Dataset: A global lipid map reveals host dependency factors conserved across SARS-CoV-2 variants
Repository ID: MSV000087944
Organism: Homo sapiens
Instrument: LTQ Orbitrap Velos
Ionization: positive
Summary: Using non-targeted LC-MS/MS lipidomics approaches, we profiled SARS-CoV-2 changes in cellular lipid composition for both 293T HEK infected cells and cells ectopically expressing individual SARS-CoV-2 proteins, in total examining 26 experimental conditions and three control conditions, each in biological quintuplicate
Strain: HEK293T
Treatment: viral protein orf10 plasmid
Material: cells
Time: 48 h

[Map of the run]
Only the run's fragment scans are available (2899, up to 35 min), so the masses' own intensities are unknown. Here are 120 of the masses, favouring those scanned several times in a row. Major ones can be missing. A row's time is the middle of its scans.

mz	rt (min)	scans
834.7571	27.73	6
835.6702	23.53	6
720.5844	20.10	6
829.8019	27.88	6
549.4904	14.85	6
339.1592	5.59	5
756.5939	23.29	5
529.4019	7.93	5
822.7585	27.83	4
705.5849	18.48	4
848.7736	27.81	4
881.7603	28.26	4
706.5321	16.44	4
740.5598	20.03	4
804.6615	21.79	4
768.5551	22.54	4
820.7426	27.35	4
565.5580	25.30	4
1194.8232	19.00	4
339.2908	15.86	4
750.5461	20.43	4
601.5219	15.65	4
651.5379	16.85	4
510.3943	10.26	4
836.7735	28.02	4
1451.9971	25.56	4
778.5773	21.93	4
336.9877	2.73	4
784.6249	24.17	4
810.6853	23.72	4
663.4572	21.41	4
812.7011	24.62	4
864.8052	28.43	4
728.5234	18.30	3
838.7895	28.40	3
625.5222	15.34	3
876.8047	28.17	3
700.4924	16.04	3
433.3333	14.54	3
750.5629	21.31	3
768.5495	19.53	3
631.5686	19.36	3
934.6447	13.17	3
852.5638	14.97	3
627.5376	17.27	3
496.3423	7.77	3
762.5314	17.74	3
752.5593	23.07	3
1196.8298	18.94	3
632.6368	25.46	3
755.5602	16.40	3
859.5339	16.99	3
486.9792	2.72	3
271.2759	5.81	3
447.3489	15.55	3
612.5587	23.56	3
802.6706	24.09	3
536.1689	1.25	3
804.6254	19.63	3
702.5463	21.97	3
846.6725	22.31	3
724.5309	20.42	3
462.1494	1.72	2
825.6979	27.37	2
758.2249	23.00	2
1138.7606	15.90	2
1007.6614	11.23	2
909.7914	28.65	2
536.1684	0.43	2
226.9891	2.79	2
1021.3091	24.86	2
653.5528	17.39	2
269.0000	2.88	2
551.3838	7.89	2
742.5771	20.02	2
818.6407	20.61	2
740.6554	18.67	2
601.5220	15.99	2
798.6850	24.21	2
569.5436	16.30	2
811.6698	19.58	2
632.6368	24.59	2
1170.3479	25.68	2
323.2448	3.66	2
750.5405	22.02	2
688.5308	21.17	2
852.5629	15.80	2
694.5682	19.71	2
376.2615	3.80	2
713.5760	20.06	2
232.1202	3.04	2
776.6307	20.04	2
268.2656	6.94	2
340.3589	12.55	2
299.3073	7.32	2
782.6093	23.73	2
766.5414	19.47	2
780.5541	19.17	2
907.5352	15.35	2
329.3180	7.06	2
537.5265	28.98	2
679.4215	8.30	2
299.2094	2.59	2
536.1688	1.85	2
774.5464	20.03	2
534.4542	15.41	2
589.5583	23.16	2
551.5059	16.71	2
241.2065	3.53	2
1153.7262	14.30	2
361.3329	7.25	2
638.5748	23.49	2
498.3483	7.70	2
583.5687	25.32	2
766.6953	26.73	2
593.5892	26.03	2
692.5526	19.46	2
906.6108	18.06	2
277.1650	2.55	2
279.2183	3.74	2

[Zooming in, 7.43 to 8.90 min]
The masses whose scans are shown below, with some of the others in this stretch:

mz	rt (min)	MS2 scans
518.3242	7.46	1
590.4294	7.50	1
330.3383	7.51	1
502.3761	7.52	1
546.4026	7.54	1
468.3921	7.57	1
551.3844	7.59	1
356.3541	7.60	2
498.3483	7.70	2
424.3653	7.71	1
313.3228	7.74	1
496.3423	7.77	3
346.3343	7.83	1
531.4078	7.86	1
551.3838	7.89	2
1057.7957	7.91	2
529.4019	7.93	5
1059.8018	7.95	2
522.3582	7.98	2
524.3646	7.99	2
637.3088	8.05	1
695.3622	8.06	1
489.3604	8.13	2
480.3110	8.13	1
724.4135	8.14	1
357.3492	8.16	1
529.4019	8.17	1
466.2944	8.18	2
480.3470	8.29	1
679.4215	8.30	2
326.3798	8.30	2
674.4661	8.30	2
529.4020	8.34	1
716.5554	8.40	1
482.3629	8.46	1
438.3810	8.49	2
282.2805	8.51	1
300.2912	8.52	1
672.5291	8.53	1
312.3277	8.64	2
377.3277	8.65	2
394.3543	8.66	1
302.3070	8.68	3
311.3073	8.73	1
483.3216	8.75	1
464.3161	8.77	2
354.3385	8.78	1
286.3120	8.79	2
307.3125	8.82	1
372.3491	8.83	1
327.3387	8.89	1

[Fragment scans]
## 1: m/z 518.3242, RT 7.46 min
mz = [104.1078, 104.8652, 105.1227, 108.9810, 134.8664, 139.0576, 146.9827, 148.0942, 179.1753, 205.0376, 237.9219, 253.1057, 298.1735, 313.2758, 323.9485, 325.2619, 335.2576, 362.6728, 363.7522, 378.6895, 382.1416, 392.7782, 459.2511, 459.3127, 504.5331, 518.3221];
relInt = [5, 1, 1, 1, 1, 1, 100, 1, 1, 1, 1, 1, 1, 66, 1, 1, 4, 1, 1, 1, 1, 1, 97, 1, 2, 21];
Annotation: A weak lead: LPC 16:0, C24H50NO7P, [M+Na]+. Estimated probability 0.64.
Annotated peaks: 104.1078 C5H14NO+; 146.9827 C2H5NaO4P+; 313.2758 C19H37O3+; 335.2576 C19H36NaO3+; 459.2511 C21H41NaO7P+ (loss of C3H9N); 518.3221 C24H50NNaO7P+ precursor

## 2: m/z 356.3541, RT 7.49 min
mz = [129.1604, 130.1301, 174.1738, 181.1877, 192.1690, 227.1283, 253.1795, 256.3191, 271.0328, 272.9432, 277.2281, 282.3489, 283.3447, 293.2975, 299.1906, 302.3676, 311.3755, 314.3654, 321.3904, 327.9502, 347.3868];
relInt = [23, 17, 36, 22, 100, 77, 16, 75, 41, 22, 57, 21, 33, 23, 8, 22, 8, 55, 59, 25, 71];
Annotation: Best ion formula, uncertain: C22H46NO2+. This scan alone may not settle the call. Much of the strong signal is not assigned to this ion.

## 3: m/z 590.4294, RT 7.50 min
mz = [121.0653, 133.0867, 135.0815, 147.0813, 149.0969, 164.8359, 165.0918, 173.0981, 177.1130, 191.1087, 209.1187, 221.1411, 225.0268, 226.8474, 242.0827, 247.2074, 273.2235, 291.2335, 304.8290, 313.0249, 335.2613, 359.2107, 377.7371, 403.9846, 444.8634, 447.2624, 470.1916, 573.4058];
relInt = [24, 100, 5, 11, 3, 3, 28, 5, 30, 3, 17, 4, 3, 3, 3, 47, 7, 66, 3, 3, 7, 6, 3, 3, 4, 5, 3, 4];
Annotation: [M+NH4]+ of C31H56O9; a weak lead is CCCCCCCCCc1ccc(OCCOCCOCCOCCOCCOCCOCCOCCO)cc1 or something close to it. Estimated probability 0.52.
Possible structures for C31H56O9 [M+NH4]+ (probability): CCCCCCCCCc1ccc(OCCOCCOCCOCCOCCOCCOCCOCCO)cc1, p=0.29; CCC(C)CCC(CC)c1ccc(OCCOCCOCCOCCOCCOCCOCCOCCO)cc1, p=0.04; CCCCCCC(C)(C)c1ccc(OCCOCCOCCOCCOCCOCCOCCOCCO)cc1, p=0.04; CCCCC(CCCC)c1ccc(OCCOCCOCCOCCOCCOCCOCCOCCO)cc1, p=0.03; something else, p=0.60
Annotated peaks: 121.0653 C8H9O+; 135.0815 C9H11O+; 147.0813 C10H11O+; 165.0918 C10H13O2+; 209.1187 C12H17O3+; 247.2074 C17H27O+; 273.2235 C19H29O+; 291.2335 C19H31O2+

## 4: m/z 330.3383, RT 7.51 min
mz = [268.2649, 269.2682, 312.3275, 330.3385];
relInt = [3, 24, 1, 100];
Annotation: The ion is C20H44NO2+. This scan alone may not settle the call.

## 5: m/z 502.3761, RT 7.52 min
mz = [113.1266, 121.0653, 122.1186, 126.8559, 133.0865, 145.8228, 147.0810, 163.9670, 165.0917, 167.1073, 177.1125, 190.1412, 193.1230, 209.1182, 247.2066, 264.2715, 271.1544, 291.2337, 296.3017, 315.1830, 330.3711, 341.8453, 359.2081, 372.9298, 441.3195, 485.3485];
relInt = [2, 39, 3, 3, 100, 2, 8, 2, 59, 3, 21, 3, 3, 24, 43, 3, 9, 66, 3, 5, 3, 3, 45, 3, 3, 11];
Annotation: [M+NH4]+ of C27H48O7; a weak lead is CCCCCCCCCc1ccc(OCCOCCOCCOCCOCCOCCO)cc1 or something close to it. Estimated probability 0.52.
Possible structures for C27H48O7 [M+NH4]+ (probability): CCCCCCCCCc1ccc(OCCOCCOCCOCCOCCOCCO)cc1, p=0.37; CCCCCCC(C)(C)c1ccc(OCCOCCOCCOCCOCCOCCO)cc1, p=0.29; CCC(C)CCC(CC)c1ccc(OCCOCCOCCOCCOCCOCCO)cc1, p=0.04; something else, p=0.30
Annotated peaks: 121.0653 C8H9O+; 147.0810 C10H11O+; 165.0917 C10H13O2+; 209.1182 C12H17O3+; 247.2066 C17H27O+; 271.1544 C14H23O5+; 359.2081 C18H31O7+; 485.3485 C27H49O7+ (loss of NH3)

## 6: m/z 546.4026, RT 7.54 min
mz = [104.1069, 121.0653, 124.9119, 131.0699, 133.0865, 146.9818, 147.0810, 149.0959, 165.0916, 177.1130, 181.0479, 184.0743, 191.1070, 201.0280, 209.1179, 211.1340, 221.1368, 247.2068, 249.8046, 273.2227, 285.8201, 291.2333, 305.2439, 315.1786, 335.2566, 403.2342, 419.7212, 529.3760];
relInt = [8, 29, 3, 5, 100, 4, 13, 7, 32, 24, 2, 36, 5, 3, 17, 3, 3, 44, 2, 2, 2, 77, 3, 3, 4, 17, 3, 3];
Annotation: Candidate ion formulas, none certain: C29H56NO8+, score 0.86. Under C29H56NO8+: peaks explained: 403.2342 C20H35O8+, 291.2333 C19H31O2+, 247.2068 C17H27O+, 209.1179 C12H17O3+, 191.1070 C12H15O2+, 165.0916 C10H13O2+, 149.0959 C10H13O+, 147.0810 C10H11O+, 131.0699 C6H11O3+, 121.0653 C8H9O+. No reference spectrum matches.

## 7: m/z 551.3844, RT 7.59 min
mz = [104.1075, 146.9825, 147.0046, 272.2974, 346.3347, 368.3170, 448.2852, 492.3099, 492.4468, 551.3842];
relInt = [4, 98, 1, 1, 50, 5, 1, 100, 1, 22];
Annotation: Best ion formula, uncertain: C32H52N2NaO4+. Another ion of the same compound would help confirm this.

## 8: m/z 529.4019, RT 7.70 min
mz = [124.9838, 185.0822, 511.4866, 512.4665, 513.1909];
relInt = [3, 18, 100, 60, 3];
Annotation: Best ion formula, uncertain: C32H53N2O4+. This scan alone may not settle the call. Much of the strong signal is not assigned to this ion.

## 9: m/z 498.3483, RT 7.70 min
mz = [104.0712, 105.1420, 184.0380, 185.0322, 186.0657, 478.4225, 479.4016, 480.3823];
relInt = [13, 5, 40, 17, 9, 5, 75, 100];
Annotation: Best ion formula, uncertain: C24H51NO7P+. The selected precursor is its M+2 isotope peak.

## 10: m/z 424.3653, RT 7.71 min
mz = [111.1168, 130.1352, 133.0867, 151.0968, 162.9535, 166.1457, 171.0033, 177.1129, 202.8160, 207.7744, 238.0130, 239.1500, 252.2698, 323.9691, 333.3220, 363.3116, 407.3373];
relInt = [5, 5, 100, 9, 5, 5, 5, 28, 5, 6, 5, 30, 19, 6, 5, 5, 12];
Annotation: [M+NH4]+ of C22H46O6; a weak lead is Laureth-5, CCCCCCCCCCCCOCCOCCOCCOCCOCCO or something close to it. Estimated probability 0.62.
Annotated peaks: 111.1168 C8H15+; 151.0968 C6H15O4+; 239.1500 C10H23O6+; 363.3116 C20H43O5+ (loss of C2H7NO)

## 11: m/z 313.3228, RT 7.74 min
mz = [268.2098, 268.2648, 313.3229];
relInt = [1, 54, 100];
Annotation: Ion C19H41N2O+, likely [M+H]+ of C19H40N2O; structure open. This scan alone may not settle the call. Estimated probability 0.83.
Possible structures for C19H40N2O [M+H]+ (probability): N-[3-(dimethylamino)propyl]tetradecanamide, CCCCCCCCCCCCCC(=O)NCCCN(C)C, p=0.35; N-[3-(dimethylamino)propyl]-2-hexyloctanamide, CCCCCCC(CCCCCC)C(=O)NCCCN(C)C, p=0.06; N-[2-(dimethylamino)ethyl]-N-methyltetradecanamide, CCCCCCCCCCCCCC(=O)N(C)CCN(C)C, p=0.04; N-[2-(dimethylamino)ethyl]pentadecanamide, CCCCCCCCCCCCCCC(=O)NCCN(C)C, p=0.03; something else, p=0.52
Annotated peaks: 268.2648 C17H34NO+ (loss of C2H7N); 313.3229 C19H41N2O+ precursor

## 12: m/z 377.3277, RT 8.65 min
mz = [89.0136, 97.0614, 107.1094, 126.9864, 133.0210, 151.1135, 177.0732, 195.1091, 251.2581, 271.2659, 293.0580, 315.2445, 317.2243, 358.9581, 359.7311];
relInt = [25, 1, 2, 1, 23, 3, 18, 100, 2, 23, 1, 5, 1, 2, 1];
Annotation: The ion is C21H45O5+. This scan alone may not settle the call. Much of the strong signal is not assigned to this ion.

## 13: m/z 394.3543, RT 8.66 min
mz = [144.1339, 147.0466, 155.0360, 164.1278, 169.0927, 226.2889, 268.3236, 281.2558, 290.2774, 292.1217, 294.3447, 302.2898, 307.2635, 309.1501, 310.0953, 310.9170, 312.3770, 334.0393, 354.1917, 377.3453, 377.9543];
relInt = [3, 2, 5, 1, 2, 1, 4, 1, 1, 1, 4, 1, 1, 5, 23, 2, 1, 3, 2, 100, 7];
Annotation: Best ion formula, uncertain: C21H48NO5+. Another ion of the same compound would help confirm this. Much of the strong signal is not assigned to this ion.

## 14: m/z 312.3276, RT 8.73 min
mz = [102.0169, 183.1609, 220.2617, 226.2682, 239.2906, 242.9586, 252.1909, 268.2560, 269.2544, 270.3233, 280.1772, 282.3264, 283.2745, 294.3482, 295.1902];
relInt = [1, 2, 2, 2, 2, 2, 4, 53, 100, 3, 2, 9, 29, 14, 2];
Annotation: Best ion formula, uncertain: C20H42NO+. Another ion of the same compound would help confirm this. Much of the strong signal is not assigned to this ion.

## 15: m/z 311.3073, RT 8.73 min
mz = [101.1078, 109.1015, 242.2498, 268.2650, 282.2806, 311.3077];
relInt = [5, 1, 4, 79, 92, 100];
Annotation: Ion C19H39N2O+, likely [M+H]+ of C19H38N2O; structure open. Estimated probability 0.85.
Annotated peaks: 101.1078 C5H13N2+; 268.2650 C17H34NO+ (loss of C2H5N); 282.2806 C18H36NO+ (loss of CH3N); 311.3077 C19H39N2O+ precursor

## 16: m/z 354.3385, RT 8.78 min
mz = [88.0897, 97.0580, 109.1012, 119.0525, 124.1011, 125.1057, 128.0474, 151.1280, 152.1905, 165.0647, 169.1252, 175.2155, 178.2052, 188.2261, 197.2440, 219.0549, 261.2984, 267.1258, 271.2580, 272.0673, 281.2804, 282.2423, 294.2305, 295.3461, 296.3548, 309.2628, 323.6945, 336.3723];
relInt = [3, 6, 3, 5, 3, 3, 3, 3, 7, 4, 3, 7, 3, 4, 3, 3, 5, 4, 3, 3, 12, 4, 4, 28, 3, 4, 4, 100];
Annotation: Best ion formula, uncertain: C22H44NO2+. This scan alone may not settle the call. Much of the strong signal is not assigned to this ion.

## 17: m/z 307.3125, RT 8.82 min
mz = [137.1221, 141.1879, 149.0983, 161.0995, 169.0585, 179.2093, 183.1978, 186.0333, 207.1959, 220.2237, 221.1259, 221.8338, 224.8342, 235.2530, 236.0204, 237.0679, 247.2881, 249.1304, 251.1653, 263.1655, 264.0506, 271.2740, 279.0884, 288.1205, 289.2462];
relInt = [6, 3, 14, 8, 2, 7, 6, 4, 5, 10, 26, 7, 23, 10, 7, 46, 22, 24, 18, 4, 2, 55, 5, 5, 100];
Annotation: Best ion formula, uncertain: C20H39N2+. This scan alone may not settle the call. Much of the strong signal is not assigned to this ion.

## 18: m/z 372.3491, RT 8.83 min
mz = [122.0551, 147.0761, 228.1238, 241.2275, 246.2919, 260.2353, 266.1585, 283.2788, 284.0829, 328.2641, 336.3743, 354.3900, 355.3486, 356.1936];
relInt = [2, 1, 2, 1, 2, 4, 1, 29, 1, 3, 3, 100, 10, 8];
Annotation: The ion is C22H46NO3+. This scan alone may not settle the call. Much of the strong signal is not assigned to this ion.

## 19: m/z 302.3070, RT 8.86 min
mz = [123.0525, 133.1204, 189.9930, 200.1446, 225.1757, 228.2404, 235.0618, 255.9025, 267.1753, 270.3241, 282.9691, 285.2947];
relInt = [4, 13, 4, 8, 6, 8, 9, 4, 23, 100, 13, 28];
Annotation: Best ion formula, uncertain: C18H40NO2+. This scan alone may not settle the call. Much of the strong signal is not assigned to this ion.

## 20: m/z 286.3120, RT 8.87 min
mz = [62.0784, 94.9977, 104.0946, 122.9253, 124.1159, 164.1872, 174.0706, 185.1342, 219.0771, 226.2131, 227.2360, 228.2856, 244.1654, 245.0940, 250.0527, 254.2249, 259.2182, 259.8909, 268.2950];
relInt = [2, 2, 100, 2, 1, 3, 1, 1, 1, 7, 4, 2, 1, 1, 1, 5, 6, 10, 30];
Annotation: The ion is C18H40NO+. This scan alone may not settle the call. Much of the strong signal is not assigned to this ion.

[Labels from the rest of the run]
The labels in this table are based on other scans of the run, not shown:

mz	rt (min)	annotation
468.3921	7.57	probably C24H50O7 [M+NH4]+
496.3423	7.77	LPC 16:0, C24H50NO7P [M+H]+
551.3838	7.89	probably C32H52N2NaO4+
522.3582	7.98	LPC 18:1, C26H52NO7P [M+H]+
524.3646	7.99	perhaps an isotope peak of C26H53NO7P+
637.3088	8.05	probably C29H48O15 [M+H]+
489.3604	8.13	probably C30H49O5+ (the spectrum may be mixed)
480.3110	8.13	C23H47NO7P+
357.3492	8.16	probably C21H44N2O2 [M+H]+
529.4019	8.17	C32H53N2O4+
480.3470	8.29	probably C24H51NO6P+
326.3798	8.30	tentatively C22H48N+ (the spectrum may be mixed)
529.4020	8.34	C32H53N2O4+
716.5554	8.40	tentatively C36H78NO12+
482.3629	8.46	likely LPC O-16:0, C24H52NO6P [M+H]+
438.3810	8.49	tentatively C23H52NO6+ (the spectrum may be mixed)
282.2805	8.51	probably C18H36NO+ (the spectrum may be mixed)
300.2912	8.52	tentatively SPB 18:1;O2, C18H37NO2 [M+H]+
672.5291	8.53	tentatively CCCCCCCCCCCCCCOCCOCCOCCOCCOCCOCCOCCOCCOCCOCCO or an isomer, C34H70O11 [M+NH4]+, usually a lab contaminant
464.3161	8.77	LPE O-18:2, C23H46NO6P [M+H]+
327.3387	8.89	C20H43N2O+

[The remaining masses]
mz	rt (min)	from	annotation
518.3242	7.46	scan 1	tentatively LPC 16:0, C24H50NO7P [M+Na]+
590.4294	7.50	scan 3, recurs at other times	tentatively CCCCCCCCCc1ccc(OCCOCCOCCOCCOCCOCCOCCOCCO)cc1 or an isomer, C31H56O9 [M+NH4]+, usually a lab contaminant (perhaps background, or a peak's tail)
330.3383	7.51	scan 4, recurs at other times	probably C20H44NO2+ (perhaps background, or a peak's tail)
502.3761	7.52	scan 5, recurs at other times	tentatively CCCCCCCCCc1ccc(OCCOCCOCCOCCOCCOCCO)cc1 or an isomer, C27H48O7 [M+NH4]+, usually a lab contaminant (perhaps background, or a peak's tail)
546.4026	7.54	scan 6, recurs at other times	not assigned (perhaps background, or a peak's tail)
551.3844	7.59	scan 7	tentatively C32H52N2NaO4+
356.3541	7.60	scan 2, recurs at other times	tentatively C22H46NO2+ (the spectrum may be mixed) (perhaps background, or a peak's tail)
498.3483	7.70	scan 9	perhaps an isotope peak of C24H51NO7P+
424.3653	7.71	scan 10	tentatively Laureth-5 or an isomer, C22H46O6 [M+NH4]+, usually a lab contaminant
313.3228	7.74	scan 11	probably C19H40N2O [M+H]+
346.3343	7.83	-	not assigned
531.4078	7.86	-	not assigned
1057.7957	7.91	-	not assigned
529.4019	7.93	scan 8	tentatively C32H53N2O4+ (the spectrum may be mixed)
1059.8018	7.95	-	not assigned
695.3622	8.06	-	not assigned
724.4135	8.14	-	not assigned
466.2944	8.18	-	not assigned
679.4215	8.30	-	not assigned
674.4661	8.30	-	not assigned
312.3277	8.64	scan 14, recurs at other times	tentatively C20H42NO+ (the spectrum may be mixed) (perhaps background, or a peak's tail)
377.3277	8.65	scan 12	probably C21H45O5+ (the spectrum may be mixed)
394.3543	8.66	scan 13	tentatively C21H48NO5+ (the spectrum may be mixed)
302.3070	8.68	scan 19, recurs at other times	tentatively C18H40NO2+ (the spectrum may be mixed) (perhaps background, or a peak's tail)
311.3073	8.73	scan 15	probably C19H38N2O [M+H]+
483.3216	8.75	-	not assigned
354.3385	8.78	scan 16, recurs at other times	tentatively C22H44NO2+ (the spectrum may be mixed) (perhaps background, or a peak's tail)
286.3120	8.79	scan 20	probably C18H40NO+ (the spectrum may be mixed)
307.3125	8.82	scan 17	tentatively C20H39N2+ (the spectrum may be mixed)
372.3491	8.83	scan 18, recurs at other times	probably C22H46NO3+ (the spectrum may be mixed) (perhaps background, or a peak's tail)